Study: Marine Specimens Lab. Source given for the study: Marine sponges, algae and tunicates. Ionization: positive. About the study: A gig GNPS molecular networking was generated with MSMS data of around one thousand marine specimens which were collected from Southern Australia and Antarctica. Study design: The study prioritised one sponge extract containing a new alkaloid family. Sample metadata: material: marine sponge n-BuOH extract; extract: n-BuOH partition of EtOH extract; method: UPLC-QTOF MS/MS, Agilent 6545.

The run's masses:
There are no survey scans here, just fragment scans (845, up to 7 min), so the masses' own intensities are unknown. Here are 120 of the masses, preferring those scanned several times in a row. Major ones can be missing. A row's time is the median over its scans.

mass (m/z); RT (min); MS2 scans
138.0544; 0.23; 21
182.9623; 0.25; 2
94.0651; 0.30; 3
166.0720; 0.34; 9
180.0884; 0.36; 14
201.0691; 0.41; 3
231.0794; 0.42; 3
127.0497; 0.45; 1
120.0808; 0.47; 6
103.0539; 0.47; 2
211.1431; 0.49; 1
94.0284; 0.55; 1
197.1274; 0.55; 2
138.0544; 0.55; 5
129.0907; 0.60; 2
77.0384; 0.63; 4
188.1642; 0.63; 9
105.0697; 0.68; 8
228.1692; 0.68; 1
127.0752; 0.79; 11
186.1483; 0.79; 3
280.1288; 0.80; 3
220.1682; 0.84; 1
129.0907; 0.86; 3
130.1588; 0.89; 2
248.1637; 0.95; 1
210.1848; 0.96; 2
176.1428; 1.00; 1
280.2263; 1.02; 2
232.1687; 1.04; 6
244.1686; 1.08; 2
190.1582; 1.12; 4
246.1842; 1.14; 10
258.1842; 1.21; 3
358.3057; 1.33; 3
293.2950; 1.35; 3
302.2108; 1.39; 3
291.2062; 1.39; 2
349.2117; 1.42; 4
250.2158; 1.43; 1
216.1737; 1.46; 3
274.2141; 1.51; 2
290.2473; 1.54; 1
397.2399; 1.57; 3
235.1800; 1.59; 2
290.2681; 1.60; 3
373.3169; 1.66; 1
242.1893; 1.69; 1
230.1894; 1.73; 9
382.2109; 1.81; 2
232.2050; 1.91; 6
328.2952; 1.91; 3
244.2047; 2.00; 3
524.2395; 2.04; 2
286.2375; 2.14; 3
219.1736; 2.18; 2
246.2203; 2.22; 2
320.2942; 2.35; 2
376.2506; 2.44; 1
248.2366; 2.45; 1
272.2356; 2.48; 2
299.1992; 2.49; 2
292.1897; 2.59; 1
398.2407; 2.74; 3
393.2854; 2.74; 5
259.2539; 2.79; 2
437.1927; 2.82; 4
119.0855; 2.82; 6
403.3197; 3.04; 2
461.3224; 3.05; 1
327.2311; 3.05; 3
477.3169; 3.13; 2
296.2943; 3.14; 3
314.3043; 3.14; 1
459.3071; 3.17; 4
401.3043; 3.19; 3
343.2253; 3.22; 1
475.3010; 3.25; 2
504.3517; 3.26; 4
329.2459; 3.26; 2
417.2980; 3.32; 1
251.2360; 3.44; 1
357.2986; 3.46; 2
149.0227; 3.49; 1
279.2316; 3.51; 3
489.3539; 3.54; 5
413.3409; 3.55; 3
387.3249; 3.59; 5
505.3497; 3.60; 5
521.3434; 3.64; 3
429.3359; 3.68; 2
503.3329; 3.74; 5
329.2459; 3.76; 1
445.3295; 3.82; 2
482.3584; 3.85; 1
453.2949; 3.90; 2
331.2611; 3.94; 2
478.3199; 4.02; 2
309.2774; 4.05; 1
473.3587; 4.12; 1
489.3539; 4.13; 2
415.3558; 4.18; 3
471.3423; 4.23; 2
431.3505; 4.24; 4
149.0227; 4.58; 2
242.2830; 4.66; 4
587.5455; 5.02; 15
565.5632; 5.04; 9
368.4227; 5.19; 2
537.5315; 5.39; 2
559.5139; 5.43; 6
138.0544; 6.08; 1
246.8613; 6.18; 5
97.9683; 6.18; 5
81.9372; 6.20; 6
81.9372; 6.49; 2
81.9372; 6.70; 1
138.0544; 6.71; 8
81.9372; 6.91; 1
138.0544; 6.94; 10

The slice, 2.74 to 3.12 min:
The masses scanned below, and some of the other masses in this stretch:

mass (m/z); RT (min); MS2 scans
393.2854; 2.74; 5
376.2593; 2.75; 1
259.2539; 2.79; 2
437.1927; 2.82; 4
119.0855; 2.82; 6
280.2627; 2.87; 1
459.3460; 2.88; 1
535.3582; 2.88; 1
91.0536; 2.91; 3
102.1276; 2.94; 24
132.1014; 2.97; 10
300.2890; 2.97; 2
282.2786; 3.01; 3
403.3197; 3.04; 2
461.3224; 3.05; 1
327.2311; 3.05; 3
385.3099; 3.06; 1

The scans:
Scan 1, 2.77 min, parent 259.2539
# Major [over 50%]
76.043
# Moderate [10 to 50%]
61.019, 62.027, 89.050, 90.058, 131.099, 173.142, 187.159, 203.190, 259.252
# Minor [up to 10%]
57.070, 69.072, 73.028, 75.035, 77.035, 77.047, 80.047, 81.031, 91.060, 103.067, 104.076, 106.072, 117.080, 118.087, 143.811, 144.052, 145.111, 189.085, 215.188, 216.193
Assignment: Composition C16H36P+; not identified further.
Peak formulas, by exact mass:
- 259.252 precursor
- 187.159 C11H24P+ (C5H12 lost)
- 131.099 C7H16P+
- 89.050 C4H10P+
- 75.035 C3H8P+
- 61.019 C2H6P+

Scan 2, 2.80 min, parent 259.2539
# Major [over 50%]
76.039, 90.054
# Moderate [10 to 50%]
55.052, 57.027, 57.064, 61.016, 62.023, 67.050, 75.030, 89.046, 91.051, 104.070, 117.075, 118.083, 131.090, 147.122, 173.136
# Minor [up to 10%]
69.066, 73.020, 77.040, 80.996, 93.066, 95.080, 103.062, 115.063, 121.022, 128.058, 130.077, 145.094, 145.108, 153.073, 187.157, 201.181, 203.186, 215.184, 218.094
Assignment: Not annotated.

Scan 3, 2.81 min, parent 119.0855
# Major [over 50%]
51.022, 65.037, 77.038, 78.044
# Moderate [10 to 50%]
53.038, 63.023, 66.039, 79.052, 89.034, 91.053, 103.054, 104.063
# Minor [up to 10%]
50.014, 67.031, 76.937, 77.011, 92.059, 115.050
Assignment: Composition C9H11+; not identified further.
Peak formulas, by exact mass:
- 103.054 C8H7+ (CH4 lost)
- 91.053 C7H7+ (C2H4 lost)
- 77.038 C6H5+ (C3H6 lost)
- 65.037 C5H5+ (C4H6 lost)
- 63.023 C5H3+ (C4H8 lost)
- 53.038 C4H5+ (C5H6 lost)
- 51.022 C4H3+ (C5H8 lost)

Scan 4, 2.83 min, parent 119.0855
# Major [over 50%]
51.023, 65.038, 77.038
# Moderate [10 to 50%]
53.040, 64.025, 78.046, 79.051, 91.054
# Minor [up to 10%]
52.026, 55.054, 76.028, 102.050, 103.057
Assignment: Composition C9H11+; not identified further.
Peak formulas, by exact mass:
- 91.054 C7H7+ (C2H4 lost)
- 77.038 C6H5+ (C3H6 lost)
- 65.038 C5H5+ (C4H6 lost)
- 55.054 C4H7+ (C5H4 lost)
- 53.040 C4H5+ (C5H6 lost)
- 51.023 C4H3+ (C5H8 lost)

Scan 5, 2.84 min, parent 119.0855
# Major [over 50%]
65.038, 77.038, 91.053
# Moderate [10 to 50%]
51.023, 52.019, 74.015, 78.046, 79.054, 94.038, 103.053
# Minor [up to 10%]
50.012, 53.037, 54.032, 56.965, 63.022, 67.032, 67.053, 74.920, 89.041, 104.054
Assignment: Composition C9H11+; not identified further.
Peak formulas, by exact mass:
- 91.053 C7H7+ (C2H4 lost)
- 79.054 C6H7+ (C3H4 lost)
- 77.038 C6H5+ (C3H6 lost)
- 67.053 C5H7+ (C4H4 lost)
- 65.038 C5H5+ (C4H6 lost)
- 63.022 C5H3+ (C4H8 lost)
- 51.023 C4H3+ (C5H8 lost)

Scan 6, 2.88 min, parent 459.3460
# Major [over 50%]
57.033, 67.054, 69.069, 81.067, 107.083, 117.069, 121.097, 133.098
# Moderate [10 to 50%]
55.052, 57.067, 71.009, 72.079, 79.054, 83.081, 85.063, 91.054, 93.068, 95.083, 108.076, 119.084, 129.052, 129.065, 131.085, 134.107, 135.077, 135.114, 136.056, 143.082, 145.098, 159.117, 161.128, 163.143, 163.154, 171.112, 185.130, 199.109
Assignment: Composition C29H47O4+; not identified further. Some main peaks are unassigned, so the spectrum may be mixed.

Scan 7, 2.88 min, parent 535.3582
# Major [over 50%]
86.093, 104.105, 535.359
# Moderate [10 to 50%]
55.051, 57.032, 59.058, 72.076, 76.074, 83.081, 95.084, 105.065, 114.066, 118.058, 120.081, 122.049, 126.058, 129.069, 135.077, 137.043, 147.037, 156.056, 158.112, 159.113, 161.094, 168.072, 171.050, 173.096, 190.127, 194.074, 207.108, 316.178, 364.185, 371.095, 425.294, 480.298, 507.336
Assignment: By mass alone: 120.081 C8H10N+, 57.032 C3H5O+. Often a marker: 120.081 (phenylalanine immonium); isomers are possible.

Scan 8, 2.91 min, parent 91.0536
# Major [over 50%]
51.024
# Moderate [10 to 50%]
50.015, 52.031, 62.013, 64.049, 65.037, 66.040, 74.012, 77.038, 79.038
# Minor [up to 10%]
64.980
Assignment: Composition C7H7+; not identified further.
Peak formulas, by exact mass:
- 77.038 C6H5+ (CH2 lost)
- 65.037 C5H5+ (C2H2 lost)
- 51.024 C4H3+ (C3H4 lost)

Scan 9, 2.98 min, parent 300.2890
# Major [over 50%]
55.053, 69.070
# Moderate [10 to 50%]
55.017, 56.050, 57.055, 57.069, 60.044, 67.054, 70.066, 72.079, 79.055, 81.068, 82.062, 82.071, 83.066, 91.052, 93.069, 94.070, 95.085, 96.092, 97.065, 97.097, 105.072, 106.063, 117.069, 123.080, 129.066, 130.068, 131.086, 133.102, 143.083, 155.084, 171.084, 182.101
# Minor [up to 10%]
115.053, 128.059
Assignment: Composition C18H38NO2+; not identified further.
Peak formulas, by exact mass:
- 133.102 C10H13+
- 123.080 C8H11O+
- 97.065 C6H9O+
- 95.085 C7H11+
- 93.069 C7H9+
- 81.068 C6H9+
- 79.055 C6H7+
- 72.079 C4H10N+
- 70.066 C4H8N+
- 69.070 C5H9+
- 67.054 C5H7+
- 60.044 C2H6NO+
- 57.069 C4H9+
- 56.050 C3H6N+
- 55.053 C4H7+
- 55.017 C3H3O+

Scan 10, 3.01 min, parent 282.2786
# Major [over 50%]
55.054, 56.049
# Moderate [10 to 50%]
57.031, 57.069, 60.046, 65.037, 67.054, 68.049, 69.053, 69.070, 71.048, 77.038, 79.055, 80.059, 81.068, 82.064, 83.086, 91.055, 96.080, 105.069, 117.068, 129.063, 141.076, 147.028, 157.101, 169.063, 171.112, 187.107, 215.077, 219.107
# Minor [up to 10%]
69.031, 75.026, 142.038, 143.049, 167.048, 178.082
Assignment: Composition C18H36NO+; not identified further.
Peak formulas, by exact mass:
- 105.069 C8H9+
- 96.080 C6H10N+
- 91.055 C7H7+
- 83.086 C6H11+
- 82.064 C5H8N+
- 81.068 C6H9+
- 79.055 C6H7+
- 77.038 C6H5+
- 71.048 C4H7O+
- 69.070 C5H9+
- 68.049 C4H6N+
- 67.054 C5H7+
- 65.037 C5H5+
- 57.069 C4H9+
- 56.049 C3H6N+
- 55.054 C4H7+
Candidates for C18H35NO [M+H]+, with the chance of each:
- 0.09 N-cyclooctadecylidenehydroxylamine, ON=C1CCCCCCCCCCCCCCCCC1
- 0.04 CCCCCCCCC=CCCCCCCCC=NO (in silico)
- 0.87 something else

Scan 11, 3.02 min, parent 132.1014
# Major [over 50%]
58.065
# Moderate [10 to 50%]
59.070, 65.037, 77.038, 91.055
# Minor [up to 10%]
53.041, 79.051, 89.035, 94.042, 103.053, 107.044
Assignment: Composition C6H14NO2+; not identified further. A better scan would help confirm this.
Peak formulas, by exact mass:
- 65.037 C5H5+
- 58.065 C3H8N+ (C3H6O2 lost)
Candidates, with the chance of each:
- 0.04 (3-hydroxy-2-oxopropyl)-trimethylazanium, C[N+](C)(C)CC(=O)CO as [M]+
- 0.04 Alanine betaine, CC(C(=O)[O-])[N+](C)(C)C as [M]+
- 0.03 (2-methoxy-2-oxoethyl)-trimethylazanium, COC(=O)C[N+](C)(C)C as [M]+
- 0.89 something else

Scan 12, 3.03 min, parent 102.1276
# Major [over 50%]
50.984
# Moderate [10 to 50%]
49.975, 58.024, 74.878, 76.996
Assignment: Tentative composition C6H16N+. Some main peaks are unassigned, so the spectrum may be mixed.

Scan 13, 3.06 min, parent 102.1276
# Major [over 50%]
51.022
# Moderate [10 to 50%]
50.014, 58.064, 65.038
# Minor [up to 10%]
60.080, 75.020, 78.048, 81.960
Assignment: C6H16N+; most likely C6H15N as [M+H]+. No structure assigned.

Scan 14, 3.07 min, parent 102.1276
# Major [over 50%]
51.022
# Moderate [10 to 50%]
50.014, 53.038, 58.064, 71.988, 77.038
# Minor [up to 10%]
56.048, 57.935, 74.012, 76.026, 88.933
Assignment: C6H16N+; most likely C6H15N as [M+H]+. No structure assigned.

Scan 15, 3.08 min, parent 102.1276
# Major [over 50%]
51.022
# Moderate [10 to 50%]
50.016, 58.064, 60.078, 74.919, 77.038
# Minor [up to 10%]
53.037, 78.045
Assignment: C6H16N+; most likely C6H15N as [M+H]+. No structure assigned.

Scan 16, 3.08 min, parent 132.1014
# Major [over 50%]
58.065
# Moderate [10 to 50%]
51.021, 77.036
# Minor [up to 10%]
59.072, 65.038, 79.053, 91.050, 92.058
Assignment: Composition C6H14NO2+; not identified further. A better scan would help confirm this.
Peak formulas, by exact mass:
- 79.053 C6H7+ (2 H2O + NH3 lost)
- 65.038 C5H5+
- 58.065 C3H8N+ (C3H6O2 lost)
Candidates, with the chance of each:
- 0.04 (3-hydroxy-2-oxopropyl)-trimethylazanium, C[N+](C)(C)CC(=O)CO as [M]+
- 0.04 Alanine betaine, CC(C(=O)[O-])[N+](C)(C)C as [M]+
- 0.03 (2-methoxy-2-oxoethyl)-trimethylazanium, COC(=O)C[N+](C)(C)C as [M]+
- 0.89 something else

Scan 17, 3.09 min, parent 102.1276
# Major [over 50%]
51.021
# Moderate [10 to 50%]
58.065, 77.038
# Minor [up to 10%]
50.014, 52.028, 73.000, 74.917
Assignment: Composition C6H16N+; not identified further. A better scan would help confirm this. Some main peaks are unassigned, so the spectrum may be mixed.

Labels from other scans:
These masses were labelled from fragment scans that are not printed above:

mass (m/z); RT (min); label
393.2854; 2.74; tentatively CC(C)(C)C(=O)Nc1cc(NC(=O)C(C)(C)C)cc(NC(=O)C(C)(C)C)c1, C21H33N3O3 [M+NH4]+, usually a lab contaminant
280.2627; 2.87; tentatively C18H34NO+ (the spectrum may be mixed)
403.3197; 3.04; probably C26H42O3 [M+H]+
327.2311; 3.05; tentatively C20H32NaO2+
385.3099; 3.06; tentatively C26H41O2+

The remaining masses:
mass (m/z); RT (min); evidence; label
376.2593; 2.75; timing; probably [M+H]+ of the molecule that gives 393.2854 (C21H33N3O3), usually a lab contaminant
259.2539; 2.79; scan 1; C16H36P+
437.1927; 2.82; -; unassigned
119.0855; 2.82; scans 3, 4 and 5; C9H11+
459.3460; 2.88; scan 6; probably C29H47O4+ (the spectrum may be mixed)
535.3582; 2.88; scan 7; unassigned
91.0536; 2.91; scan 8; C7H7+
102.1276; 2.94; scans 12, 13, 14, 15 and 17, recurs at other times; probably C6H15N [M+H]+ (perhaps background, or a peak's tail)
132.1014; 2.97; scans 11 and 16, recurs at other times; probably C6H14NO2+ (perhaps background, or a peak's tail)
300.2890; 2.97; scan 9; C18H38NO2+
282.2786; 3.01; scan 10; C18H36NO+
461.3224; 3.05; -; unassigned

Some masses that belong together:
- At 2.74 min, 2 masses probably come from one molecule, tentatively CC(C)(C)C(=O)Nc1cc(NC(=O)C(C)(C)C)cc(NC(=O)C(C)(C)C)c1 (C21H33N3O3), usually a lab contaminant: 393.2854 [M+NH4]+ and 376.2593 [M+H]+.